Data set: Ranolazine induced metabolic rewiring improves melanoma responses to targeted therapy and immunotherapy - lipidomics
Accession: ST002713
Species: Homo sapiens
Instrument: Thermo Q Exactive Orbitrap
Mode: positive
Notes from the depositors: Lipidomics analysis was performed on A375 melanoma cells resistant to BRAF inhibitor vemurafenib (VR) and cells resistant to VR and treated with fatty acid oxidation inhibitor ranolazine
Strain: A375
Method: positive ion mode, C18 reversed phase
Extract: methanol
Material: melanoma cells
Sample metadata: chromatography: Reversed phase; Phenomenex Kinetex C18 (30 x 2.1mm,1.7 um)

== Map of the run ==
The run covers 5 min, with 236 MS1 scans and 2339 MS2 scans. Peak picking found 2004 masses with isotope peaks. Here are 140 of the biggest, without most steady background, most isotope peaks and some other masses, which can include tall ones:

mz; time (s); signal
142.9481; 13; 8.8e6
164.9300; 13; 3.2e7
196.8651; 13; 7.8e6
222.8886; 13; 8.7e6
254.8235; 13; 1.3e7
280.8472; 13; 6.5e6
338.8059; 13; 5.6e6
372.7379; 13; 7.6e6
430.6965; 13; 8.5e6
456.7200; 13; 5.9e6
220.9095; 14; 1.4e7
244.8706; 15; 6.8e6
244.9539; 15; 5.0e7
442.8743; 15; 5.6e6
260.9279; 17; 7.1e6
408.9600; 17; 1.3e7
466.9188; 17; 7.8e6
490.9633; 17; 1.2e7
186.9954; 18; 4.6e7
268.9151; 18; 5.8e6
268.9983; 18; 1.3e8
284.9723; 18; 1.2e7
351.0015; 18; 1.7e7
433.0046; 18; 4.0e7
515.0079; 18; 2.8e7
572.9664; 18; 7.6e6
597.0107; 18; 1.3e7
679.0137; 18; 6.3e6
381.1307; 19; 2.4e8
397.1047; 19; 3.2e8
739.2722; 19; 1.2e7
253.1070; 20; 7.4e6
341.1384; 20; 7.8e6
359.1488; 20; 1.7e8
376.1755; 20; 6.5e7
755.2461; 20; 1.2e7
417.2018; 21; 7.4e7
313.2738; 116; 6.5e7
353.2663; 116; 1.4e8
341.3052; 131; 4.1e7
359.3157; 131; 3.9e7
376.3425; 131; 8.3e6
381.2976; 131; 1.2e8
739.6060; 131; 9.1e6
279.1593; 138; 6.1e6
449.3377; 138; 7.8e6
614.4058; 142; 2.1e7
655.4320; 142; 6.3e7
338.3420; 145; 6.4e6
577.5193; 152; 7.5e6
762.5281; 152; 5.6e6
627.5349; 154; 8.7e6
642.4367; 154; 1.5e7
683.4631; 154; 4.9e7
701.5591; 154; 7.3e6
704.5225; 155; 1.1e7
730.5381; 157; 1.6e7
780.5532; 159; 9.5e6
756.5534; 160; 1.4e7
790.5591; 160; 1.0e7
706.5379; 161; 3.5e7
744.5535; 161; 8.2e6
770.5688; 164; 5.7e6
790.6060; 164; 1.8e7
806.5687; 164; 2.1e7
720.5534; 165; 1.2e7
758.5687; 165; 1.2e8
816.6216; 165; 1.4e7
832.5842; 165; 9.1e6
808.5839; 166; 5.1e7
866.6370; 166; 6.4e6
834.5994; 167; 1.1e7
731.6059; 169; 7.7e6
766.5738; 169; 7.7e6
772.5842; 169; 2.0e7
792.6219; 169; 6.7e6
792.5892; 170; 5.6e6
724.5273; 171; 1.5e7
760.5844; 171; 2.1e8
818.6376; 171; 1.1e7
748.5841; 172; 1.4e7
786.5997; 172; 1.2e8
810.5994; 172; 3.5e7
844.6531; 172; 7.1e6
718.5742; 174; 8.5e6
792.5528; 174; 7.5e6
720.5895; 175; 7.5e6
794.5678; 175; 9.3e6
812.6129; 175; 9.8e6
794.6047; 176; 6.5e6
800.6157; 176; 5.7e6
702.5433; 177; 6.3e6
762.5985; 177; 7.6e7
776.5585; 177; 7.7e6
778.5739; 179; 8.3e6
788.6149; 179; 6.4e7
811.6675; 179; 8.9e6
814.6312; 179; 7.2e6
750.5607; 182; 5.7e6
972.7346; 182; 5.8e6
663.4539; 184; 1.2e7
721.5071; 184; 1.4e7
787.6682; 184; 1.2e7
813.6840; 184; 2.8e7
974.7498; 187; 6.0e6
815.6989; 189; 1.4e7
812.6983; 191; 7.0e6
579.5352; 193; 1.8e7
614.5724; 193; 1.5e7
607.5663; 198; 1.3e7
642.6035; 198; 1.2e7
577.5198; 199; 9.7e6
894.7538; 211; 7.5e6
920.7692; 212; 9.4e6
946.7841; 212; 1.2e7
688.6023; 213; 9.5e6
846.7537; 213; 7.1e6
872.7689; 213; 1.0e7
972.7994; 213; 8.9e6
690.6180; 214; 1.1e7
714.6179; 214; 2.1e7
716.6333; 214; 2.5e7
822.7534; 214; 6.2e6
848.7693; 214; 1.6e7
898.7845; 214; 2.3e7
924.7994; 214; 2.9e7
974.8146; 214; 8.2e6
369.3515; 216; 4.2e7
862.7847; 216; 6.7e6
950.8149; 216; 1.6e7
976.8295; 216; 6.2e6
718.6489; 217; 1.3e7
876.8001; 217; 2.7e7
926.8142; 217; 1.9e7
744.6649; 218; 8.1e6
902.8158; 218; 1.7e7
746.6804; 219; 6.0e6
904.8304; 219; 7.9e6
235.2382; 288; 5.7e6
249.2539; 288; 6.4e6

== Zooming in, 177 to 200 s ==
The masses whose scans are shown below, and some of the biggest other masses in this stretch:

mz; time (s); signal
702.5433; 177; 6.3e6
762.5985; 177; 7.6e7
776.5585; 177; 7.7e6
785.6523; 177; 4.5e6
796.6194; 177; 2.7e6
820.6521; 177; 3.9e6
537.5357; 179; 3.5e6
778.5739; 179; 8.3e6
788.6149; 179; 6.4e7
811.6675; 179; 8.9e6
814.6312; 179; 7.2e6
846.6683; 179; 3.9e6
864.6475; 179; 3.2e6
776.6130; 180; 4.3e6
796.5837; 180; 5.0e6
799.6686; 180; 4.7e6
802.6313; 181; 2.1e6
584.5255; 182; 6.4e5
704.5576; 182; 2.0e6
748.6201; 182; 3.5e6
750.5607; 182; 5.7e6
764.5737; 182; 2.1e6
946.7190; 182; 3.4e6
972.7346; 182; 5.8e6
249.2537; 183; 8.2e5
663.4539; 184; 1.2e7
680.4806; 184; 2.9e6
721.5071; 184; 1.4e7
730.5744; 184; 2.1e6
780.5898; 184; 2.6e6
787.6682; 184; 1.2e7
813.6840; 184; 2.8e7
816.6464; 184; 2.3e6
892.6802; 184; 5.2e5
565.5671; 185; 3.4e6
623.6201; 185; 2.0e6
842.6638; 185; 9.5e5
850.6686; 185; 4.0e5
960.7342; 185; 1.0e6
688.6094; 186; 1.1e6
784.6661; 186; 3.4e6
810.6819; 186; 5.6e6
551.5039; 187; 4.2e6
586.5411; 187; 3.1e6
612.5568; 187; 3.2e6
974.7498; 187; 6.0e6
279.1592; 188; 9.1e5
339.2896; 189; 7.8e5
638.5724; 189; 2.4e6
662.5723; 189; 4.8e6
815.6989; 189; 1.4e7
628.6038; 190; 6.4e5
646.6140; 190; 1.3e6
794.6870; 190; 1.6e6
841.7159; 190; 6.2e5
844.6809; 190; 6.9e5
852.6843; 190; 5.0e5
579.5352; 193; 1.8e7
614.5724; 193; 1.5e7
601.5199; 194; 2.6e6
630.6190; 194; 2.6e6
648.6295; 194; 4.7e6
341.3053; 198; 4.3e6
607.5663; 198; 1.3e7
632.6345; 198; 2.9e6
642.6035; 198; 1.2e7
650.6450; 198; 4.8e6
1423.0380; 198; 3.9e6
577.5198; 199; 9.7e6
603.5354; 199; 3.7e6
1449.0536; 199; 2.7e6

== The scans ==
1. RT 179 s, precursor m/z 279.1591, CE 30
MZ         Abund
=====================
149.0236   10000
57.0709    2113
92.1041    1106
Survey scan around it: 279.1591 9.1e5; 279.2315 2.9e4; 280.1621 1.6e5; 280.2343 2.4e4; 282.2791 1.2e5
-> Tentatively MEHP, CCCCC(CC)COC(=O)c1ccccc1C(=O)O (C16H22O4, [M+H]+). (p = 0.53).
Candidates for C16H22O4 [M+H]+, with the chance of each:
  0.53 MEHP, CCCCC(CC)COC(=O)c1ccccc1C(=O)O
  0.08 Dibutyl phthalate, CCCCOC(=O)c1ccccc1C(=O)OCCCC
  0.06 Octyl hydrogen phthalate, CCCCCCCCOC(=O)c1ccccc1C(=O)O
  0.04 Diisobutyl phthalate, CC(C)COC(=O)c1ccccc1C(=O)OCC(C)C
  0.29 not listed
Peaks:
  57.0709 C4H9+
  149.0236 C8H5O3+

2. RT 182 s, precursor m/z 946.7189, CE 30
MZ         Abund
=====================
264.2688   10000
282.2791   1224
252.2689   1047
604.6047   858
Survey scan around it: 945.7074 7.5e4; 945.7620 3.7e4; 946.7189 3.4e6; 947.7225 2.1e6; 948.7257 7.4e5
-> Ion C52H100NO13+, likely [M+H]+ of C52H99NO13; structure open. (p = 0.99). Likely class: Sphingolipids.
Peaks:
  252.2689 C17H34N+
  264.2688 C18H34N+
  604.6047 C40H78NO2+

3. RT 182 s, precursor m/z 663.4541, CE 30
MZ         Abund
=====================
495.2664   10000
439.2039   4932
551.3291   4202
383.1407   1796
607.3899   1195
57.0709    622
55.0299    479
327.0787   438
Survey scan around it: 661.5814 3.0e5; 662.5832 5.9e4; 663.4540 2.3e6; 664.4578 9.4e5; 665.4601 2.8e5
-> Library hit: Tris(2,4-di-tert-butylphenyl)phosphate; C42H63O4P; [M+H]+; CC(C)(C)c1ccc(OP(=O)(Oc2ccc(C(C)(C)C)cc2C(C)(C)C)Oc2ccc(C(C)(C)C)cc2C(C)(C)C)c(C(C)(C)C)c1. Compound class: Organic phosphoric acids and derivatives.
Peaks:
  439.2039 C26H32O4P+
  495.2664 C30H40O4P+
  551.3291 C34H48O4P+

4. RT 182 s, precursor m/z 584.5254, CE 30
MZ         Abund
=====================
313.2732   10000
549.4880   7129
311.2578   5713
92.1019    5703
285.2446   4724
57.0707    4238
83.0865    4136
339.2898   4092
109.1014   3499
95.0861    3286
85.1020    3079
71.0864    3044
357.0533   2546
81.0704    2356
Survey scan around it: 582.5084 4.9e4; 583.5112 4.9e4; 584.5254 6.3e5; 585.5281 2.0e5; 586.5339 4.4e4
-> [M+NH4]+ of DG 32:1, C35H66O5 (rule-based lipid annotation). Only the total of carbons and double bonds is known.
Peaks:
  57.0707 C4H9+
  71.0864 C5H11+
  81.0704 C6H9+
  83.0865 C6H11+
  85.1020 C6H13+
  95.0861 C7H11+
  109.1014 C8H13+
  285.2446 C17H33O3+
  339.2898 C21H39O3+
  549.4880 C35H65O4+ (loss of H2O + NH3)

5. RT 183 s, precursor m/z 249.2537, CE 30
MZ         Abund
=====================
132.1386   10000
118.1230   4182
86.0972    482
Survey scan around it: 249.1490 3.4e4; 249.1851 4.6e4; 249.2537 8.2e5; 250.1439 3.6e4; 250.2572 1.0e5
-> By mass alone: 132.1386 C7H18NO+, 118.1230 C6H16NO+.

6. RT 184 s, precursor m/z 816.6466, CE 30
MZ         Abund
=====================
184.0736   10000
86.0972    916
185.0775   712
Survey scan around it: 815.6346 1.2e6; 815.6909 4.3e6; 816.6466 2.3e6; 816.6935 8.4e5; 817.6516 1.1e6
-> Fragments are those of a phosphatidylcholine. Mass fits PC 38:1, C46H90NO8P, as [M+H]+. Sum composition; the individual chains are not resolved.
Peaks:
  86.0972 C5H12N+
  184.0736 C5H15NO4P+

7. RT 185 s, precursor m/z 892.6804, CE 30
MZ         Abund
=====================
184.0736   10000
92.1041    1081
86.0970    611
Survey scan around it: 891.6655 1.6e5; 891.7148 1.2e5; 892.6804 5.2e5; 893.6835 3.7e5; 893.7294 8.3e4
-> [M+H]+ of PC 44:5, C52H94NO8P (rule-based lipid annotation).
Peaks:
  86.0970 C5H12N+
  184.0736 C5H15NO4P+

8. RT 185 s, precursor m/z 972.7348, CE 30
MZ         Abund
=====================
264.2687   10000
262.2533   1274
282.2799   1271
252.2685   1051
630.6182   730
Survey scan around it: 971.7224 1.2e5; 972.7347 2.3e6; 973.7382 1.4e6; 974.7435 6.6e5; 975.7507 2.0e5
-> Lipid Hex2Cer 42:2;O2 (C54H101NO13, [M+H]+); chains and positions are not fixed. (p = 0.98).
Peaks:
  262.2533 C18H32N+
  264.2687 C18H34N+
  282.2799 C18H36NO+

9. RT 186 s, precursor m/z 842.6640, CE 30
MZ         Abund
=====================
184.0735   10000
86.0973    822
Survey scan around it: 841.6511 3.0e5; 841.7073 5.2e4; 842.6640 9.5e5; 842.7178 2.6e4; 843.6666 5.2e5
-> Lipid: PC 40:2 (C48H92NO8P, [M+H]+).
Peaks:
  86.0973 C5H12N+
  184.0735 C5H15NO4P+

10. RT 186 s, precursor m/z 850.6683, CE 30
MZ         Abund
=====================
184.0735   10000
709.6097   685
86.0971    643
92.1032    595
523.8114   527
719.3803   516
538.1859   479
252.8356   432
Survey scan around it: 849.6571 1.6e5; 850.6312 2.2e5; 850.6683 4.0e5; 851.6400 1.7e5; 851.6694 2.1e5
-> ether phosphatidylcholine; PC O-42:5; C50H92NO7P; [M+H]+.
Peaks:
  86.0971 C5H12N+
  184.0735 C5H15NO4P+

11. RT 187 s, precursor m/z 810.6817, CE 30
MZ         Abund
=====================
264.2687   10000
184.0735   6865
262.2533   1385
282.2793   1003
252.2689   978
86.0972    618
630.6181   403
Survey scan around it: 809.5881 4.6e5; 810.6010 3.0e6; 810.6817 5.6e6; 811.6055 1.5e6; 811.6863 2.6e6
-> Level 3: HexCer 18:1;O2/24:1 | C48H91NO8 | [M+H]+. Double-bond positions are not determined.
Peaks:
  252.2689 C17H34N+
  262.2533 C18H32N+
  264.2687 C18H34N+
  282.2793 C18H36NO+

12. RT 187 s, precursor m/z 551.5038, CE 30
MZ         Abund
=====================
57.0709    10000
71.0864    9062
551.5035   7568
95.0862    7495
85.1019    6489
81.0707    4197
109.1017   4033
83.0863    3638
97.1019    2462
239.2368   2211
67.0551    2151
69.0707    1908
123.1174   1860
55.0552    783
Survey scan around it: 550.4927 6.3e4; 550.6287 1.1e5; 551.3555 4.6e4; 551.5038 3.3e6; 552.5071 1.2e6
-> Ion formula C35H67O4+; adduct and structure open. (p = 1.00). Likely class: Glycerolipids.
Peaks:
  55.0552 C4H7+
  57.0709 C4H9+
  67.0551 C5H7+
  69.0707 C5H9+
  71.0864 C5H11+
  81.0707 C6H9+
  83.0863 C6H11+
  85.1019 C6H13+
  95.0862 C7H11+
  97.1019 C7H13+
  109.1017 C8H13+
  123.1174 C9H15+
  551.5035 C35H67O4+ precursor

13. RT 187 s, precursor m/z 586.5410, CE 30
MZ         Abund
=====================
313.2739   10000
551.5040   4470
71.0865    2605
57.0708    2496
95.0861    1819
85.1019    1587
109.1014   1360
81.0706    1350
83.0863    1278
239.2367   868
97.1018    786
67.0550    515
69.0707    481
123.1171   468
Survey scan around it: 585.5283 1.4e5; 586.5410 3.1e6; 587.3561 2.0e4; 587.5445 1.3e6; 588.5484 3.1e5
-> Level 3: DG 16:0_16:0 | C35H68O5 | [M+NH4]+.
Peaks:
  57.0708 C4H9+
  67.0550 C5H7+
  69.0707 C5H9+
  71.0865 C5H11+
  81.0706 C6H9+
  83.0863 C6H11+
  85.1019 C6H13+
  95.0861 C7H11+
  97.1018 C7H13+
  109.1014 C8H13+
  123.1171 C9H15+
  313.2739 C19H37O3+
  551.5040 C35H67O4+ (loss of H2O + NH3)

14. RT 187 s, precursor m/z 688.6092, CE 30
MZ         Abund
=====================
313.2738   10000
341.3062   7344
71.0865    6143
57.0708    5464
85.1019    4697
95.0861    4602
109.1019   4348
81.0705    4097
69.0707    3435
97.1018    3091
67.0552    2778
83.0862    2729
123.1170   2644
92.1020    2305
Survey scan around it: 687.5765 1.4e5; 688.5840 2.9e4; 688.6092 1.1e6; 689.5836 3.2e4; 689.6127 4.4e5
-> Ion formula C40H82NO7+; adduct and structure open. (p = 0.99). Likely class: Glycerolipids.
Peaks:
  57.0708 C4H9+
  67.0552 C5H7+
  69.0707 C5H9+
  71.0865 C5H11+
  81.0705 C6H9+
  83.0862 C6H11+
  85.1019 C6H13+
  95.0861 C7H11+
  97.1018 C7H13+
  109.1019 C8H13+
  123.1170 C9H15+
  313.2738 C19H37O3+
  341.3062 C21H41O3+

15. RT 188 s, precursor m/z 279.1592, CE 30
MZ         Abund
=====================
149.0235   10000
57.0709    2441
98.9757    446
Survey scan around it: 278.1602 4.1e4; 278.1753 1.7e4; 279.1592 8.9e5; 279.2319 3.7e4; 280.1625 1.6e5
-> [M+H]+ of C16H22O4; a weak lead is Dibutyl phthalate, CCCCOC(=O)c1ccccc1C(=O)OCCCC or something close to it. (p = 0.55). Likely class: Benzene and substituted derivatives.
Peaks:
  57.0709 C4H9+
  149.0235 C8H5O3+

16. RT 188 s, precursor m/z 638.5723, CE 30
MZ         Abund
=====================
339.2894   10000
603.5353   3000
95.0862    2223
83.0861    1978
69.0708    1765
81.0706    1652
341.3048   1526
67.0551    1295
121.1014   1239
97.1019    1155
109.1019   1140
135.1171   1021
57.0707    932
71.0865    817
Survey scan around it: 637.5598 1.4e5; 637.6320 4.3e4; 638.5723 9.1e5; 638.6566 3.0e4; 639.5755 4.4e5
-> The fragments point to diacylglycerol: DG 18:1_18:1, C39H72O5, [M+NH4]+.
Peaks:
  57.0707 C4H9+
  67.0551 C5H7+
  69.0708 C5H9+
  71.0865 C5H11+
  81.0706 C6H9+
  83.0861 C6H11+
  95.0862 C7H11+
  97.1019 C7H13+
  109.1019 C8H13+
  121.1014 C9H13+
  135.1171 C10H15+
  603.5353 C39H71O4+ (loss of H2O + NH3)

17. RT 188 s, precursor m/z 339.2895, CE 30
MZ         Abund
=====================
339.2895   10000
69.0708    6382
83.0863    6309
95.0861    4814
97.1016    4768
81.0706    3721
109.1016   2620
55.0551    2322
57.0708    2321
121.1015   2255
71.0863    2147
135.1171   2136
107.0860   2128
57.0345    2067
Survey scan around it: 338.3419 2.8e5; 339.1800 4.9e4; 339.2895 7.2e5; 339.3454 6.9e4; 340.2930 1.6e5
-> Ion formula C21H39O3+; adduct and structure open. (p = 1.00). Likely class: Glycerolipids. May be an in-source fragment.
Peaks:
  55.0551 C4H7+
  57.0345 C3H5O+
  57.0708 C4H9+
  69.0708 C5H9+
  71.0863 C5H11+
  81.0706 C6H9+
  83.0863 C6H11+
  95.0861 C7H11+
  97.1016 C7H13+
  107.0860 C8H11+
  109.1016 C8H13+
  121.1015 C9H13+
  135.1171 C10H15+
  339.2895 C21H39O3+ precursor

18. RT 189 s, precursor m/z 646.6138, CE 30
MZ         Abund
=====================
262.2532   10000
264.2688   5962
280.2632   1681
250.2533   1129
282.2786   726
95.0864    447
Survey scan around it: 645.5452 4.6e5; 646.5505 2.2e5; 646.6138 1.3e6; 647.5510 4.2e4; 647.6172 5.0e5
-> ceramide; Cer 42:3;O2; C42H79NO3; [M+H]+.
Peaks:
  95.0864 C7H11+
  250.2533 C17H32N+
  262.2532 C18H32N+
  264.2688 C18H34N+

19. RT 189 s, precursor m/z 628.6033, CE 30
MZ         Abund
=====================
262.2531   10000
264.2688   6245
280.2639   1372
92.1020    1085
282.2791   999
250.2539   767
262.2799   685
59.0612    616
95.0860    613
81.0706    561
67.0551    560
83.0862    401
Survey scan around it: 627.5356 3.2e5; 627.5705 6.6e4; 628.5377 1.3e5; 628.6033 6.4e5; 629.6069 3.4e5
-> [M+H-H2O]+ of Cer 42:3;O2, C42H79NO3 (rule-based lipid annotation).
Peaks:
  67.0551 C5H7+
  81.0706 C6H9+
  83.0862 C6H11+
  95.0860 C7H11+
  250.2539 C17H32N+
  262.2531 C18H32N+
  264.2688 C18H34N+
  280.2639 C18H34NO+

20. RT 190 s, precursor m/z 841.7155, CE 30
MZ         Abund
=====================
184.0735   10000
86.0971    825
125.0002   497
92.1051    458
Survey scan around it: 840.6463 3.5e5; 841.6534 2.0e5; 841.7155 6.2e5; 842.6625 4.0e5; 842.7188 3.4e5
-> Lipid: SM 44:2;O2 (C49H97N2O6P, [M+H]+). Sum composition; the individual chains are not resolved.
Peaks:
  86.0971 C5H12N+
  125.0002 C2H6O4P+
  184.0735 C5H15NO4P+

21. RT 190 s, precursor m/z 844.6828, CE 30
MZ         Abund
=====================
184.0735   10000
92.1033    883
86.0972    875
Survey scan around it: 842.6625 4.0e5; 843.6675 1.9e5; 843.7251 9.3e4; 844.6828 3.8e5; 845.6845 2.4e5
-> [M+H]+ of PC 40:1, C48H94NO8P (rule-based lipid annotation). Only the total of carbons and double bonds is known.
Peaks:
  86.0972 C5H12N+
  184.0735 C5H15NO4P+

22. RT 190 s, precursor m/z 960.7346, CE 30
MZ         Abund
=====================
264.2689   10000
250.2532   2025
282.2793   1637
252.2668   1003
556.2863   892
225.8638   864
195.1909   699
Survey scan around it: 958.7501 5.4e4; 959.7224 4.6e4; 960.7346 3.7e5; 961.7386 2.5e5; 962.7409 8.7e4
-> Ion C53H102NO13+, likely [M+H]+ of C53H101NO13; structure open. (p = 0.94).
Peaks:
  250.2532 C17H32N+
  264.2689 C18H34N+
  282.2793 C18H36NO+

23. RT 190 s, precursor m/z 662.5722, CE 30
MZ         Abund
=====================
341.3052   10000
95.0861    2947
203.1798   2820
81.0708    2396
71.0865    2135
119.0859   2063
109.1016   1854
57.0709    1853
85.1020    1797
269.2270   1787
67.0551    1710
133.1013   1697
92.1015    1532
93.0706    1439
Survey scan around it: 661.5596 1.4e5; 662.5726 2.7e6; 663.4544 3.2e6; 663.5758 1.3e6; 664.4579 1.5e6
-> Ion C41H76NO5+, likely [M+NH4]+ of C41H72O5; structure open. (p = 0.96). Likely class: Glycerolipids.
Peaks:
  57.0709 C4H9+
  67.0551 C5H7+
  71.0865 C5H11+
  81.0708 C6H9+
  85.1020 C6H13+
  93.0706 C7H9+
  95.0861 C7H11+
  109.1016 C8H13+
  119.0859 C9H11+
  133.1013 C10H13+
  203.1798 C15H23+
  269.2270 C20H29+
  341.3052 C21H41O3+

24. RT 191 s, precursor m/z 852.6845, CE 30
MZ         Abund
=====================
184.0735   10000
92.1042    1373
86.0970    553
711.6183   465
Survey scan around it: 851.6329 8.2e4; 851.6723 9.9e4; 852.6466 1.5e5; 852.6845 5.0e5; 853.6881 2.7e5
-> Level 3: PC O-42:4 | C50H94NO7P | [M+H]+. Only the total of carbons and double bonds is known.
Peaks:
  86.0970 C5H12N+
  184.0735 C5H15NO4P+

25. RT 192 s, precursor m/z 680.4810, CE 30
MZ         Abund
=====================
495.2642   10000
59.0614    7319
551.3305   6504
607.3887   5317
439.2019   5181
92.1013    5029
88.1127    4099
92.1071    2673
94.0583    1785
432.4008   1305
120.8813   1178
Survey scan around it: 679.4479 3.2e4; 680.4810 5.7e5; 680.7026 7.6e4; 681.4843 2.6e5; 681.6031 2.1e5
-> Comes out with scan 3, and the two masses fit one molecule, C42H63O4P, as [M+H]+ there and [M+NH4]+ here. So this ion is probably C42H67NO4P+.

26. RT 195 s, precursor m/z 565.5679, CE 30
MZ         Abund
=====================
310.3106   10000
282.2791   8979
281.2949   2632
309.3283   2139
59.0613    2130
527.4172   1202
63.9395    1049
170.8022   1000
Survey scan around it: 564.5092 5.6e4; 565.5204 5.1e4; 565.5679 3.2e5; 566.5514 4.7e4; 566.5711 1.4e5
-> Ion formula probably C36H73N2O2+. This spectrum alone may not be enough to confirm it. (p = 0.83).
Candidates for C36H72N2O2 [M+H]+, with the chance of each:
  0.11 N-[2-(hexadecanoylamino)ethyl]octadecanamide, CCCCCCCCCCCCCCCCCC(=O)NCCNC(=O)CCCCCCCCCCCCCCC
  0.05 CCCCCCCCCCCCCCCC(=O)NCCN(CC)C(=O)CCCCCCCCCCCCCCC (in silico)
  0.84 not listed
Peaks:
  59.0613 C2H7N2+
  309.3283 C20H41N2+
  310.3106 C20H40NO+

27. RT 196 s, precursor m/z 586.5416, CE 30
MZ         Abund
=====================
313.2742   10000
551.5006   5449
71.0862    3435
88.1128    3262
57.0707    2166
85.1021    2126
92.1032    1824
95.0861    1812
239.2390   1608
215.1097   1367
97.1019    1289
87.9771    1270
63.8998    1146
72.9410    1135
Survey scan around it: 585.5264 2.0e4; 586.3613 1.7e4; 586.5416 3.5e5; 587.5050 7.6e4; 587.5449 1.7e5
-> Ion formula probably C35H72NO5+. (p = 0.87). Likely class: Glycerolipids. This scan alone may not settle the call.
Peaks:
  57.0707 C4H9+
  71.0862 C5H11+
  85.1021 C6H13+
  95.0861 C7H11+
  97.1019 C7H13+
  239.2390 C16H31O+
  313.2742 C19H37O3+

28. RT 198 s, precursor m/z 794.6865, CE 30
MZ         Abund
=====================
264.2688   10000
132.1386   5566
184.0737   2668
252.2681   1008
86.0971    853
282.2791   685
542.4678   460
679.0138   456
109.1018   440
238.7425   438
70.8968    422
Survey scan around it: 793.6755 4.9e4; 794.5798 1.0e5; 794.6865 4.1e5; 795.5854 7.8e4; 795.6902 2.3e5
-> Ion C48H92NO7+, likely [M+H-H2O]+ of C48H93NO8; structure open. (p = 0.96).
Peaks:
  86.0971 C5H12N+
  109.1018 C8H13+
  132.1386 C7H18NO+
  264.2688 C18H34N+

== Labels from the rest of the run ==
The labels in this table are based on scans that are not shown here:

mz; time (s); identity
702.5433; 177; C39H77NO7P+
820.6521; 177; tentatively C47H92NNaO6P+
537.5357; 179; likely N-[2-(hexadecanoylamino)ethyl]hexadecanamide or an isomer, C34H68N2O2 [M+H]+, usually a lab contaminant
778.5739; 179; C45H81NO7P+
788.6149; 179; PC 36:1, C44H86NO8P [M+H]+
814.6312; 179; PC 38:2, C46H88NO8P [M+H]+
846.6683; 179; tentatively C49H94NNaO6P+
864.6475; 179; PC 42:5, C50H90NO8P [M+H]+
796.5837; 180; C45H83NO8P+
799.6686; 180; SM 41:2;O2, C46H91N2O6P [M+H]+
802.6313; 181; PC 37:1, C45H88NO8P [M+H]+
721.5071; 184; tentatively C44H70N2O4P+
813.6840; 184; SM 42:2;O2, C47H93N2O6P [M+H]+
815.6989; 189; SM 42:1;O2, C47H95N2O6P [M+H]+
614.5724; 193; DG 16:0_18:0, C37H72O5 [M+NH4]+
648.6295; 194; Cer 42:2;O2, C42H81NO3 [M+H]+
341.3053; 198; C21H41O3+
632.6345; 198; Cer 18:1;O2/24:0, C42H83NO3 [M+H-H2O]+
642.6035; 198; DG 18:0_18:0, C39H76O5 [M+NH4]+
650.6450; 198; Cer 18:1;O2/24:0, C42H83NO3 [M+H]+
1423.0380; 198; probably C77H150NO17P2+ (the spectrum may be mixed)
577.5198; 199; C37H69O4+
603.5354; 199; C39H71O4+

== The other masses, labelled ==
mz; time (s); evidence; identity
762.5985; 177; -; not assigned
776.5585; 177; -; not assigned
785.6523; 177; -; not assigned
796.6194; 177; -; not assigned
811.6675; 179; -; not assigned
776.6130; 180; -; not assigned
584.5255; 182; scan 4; DG 32:1, C35H66O5 [M+NH4]+
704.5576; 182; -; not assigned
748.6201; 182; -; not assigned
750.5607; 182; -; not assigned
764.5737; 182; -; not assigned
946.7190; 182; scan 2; probably C52H99NO13 [M+H]+
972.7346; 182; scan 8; Hex2Cer 42:2;O2, C54H101NO13 [M+H]+
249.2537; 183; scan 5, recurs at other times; not assigned (perhaps background, or a peak's tail)
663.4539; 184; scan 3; putatively Tris(2,4-di-tert-butylphenyl)phosphate, C42H63O4P [M+H]+, usually a lab contaminant
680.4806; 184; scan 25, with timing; probably [M+NH4]+ of the molecule that gives 663.4539 (putatively Tris(2,4-di-tert-butylphenyl)phosphate), usually a lab contaminant
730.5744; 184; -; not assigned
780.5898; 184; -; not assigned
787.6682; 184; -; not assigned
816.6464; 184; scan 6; PC 38:1, C46H90NO8P [M+H]+
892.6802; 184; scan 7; PC 44:5, C52H94NO8P [M+H]+
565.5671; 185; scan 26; tentatively C36H73N2O2+
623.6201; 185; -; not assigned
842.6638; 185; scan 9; PC 40:2, C48H92NO8P [M+H]+
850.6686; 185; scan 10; PC O-42:5, C50H92NO7P [M+H]+
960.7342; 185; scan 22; probably C53H101NO13 [M+H]+
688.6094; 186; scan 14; C40H82NO7+
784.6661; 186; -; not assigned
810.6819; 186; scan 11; HexCer 18:1;O2/24:1, C48H91NO8 [M+H]+
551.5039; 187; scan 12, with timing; probably [M+H-H2O]+ of the molecule that gives 586.5411 (DG 16:0_16:0)
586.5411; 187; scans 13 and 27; DG 16:0_16:0, C35H68O5 [M+NH4]+
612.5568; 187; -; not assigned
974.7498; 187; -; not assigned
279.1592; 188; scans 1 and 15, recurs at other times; tentatively MEHP, C16H22O4 [M+H]+, usually a lab contaminant (perhaps background, or a peak's tail)
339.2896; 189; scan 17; C21H39O3+
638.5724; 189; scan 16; DG 18:1_18:1, C39H72O5 [M+NH4]+
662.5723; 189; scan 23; probably C41H72O5 [M+NH4]+
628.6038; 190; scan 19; Cer 42:3;O2, C42H79NO3 [M+H-H2O]+
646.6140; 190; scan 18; Cer 42:3;O2, C42H79NO3 [M+H]+
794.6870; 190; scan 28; probably C48H93NO8 [M+H-H2O]+
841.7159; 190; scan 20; SM 44:2;O2, C49H97N2O6P [M+H]+
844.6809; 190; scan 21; PC 40:1, C48H94NO8P [M+H]+
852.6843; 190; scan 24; PC O-42:4, C50H94NO7P [M+H]+
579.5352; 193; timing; probably [M+H-H2O]+ of the molecule that gives 614.5724 (DG 16:0_18:0)
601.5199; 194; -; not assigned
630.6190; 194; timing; probably [M+H-H2O]+ of the molecule that gives 648.6295 (Cer 42:2;O2)
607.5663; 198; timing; probably [M+H-H2O]+ of the molecule that gives 642.6035 (DG 18:0_18:0)
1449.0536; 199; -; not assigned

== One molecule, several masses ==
- At 184 s, 2 masses probably come from one molecule, putatively Tris(2,4-di-tert-butylphenyl)phosphate (C42H63O4P), usually a lab contaminant: 663.4539 [M+H]+ and 680.4806 [M+NH4]+.
- At 187 s, 2 masses probably come from one molecule, DG 16:0_16:0 (C35H68O5): 586.5411 [M+NH4]+ and 551.5039 [M+H-H2O]+.
- At 193 s, 2 masses probably come from one molecule, DG 16:0_18:0 (C37H72O5): 614.5724 [M+NH4]+ and 579.5352 [M+H-H2O]+.
- At 194 s, 2 masses probably come from one molecule, Cer 42:2;O2 (C42H81NO3): 648.6295 [M+H]+ and 630.6190 [M+H-H2O]+.
- At 198 s, 2 masses probably come from one molecule, DG 18:0_18:0 (C39H76O5): 642.6035 [M+NH4]+ and 607.5663 [M+H-H2O]+.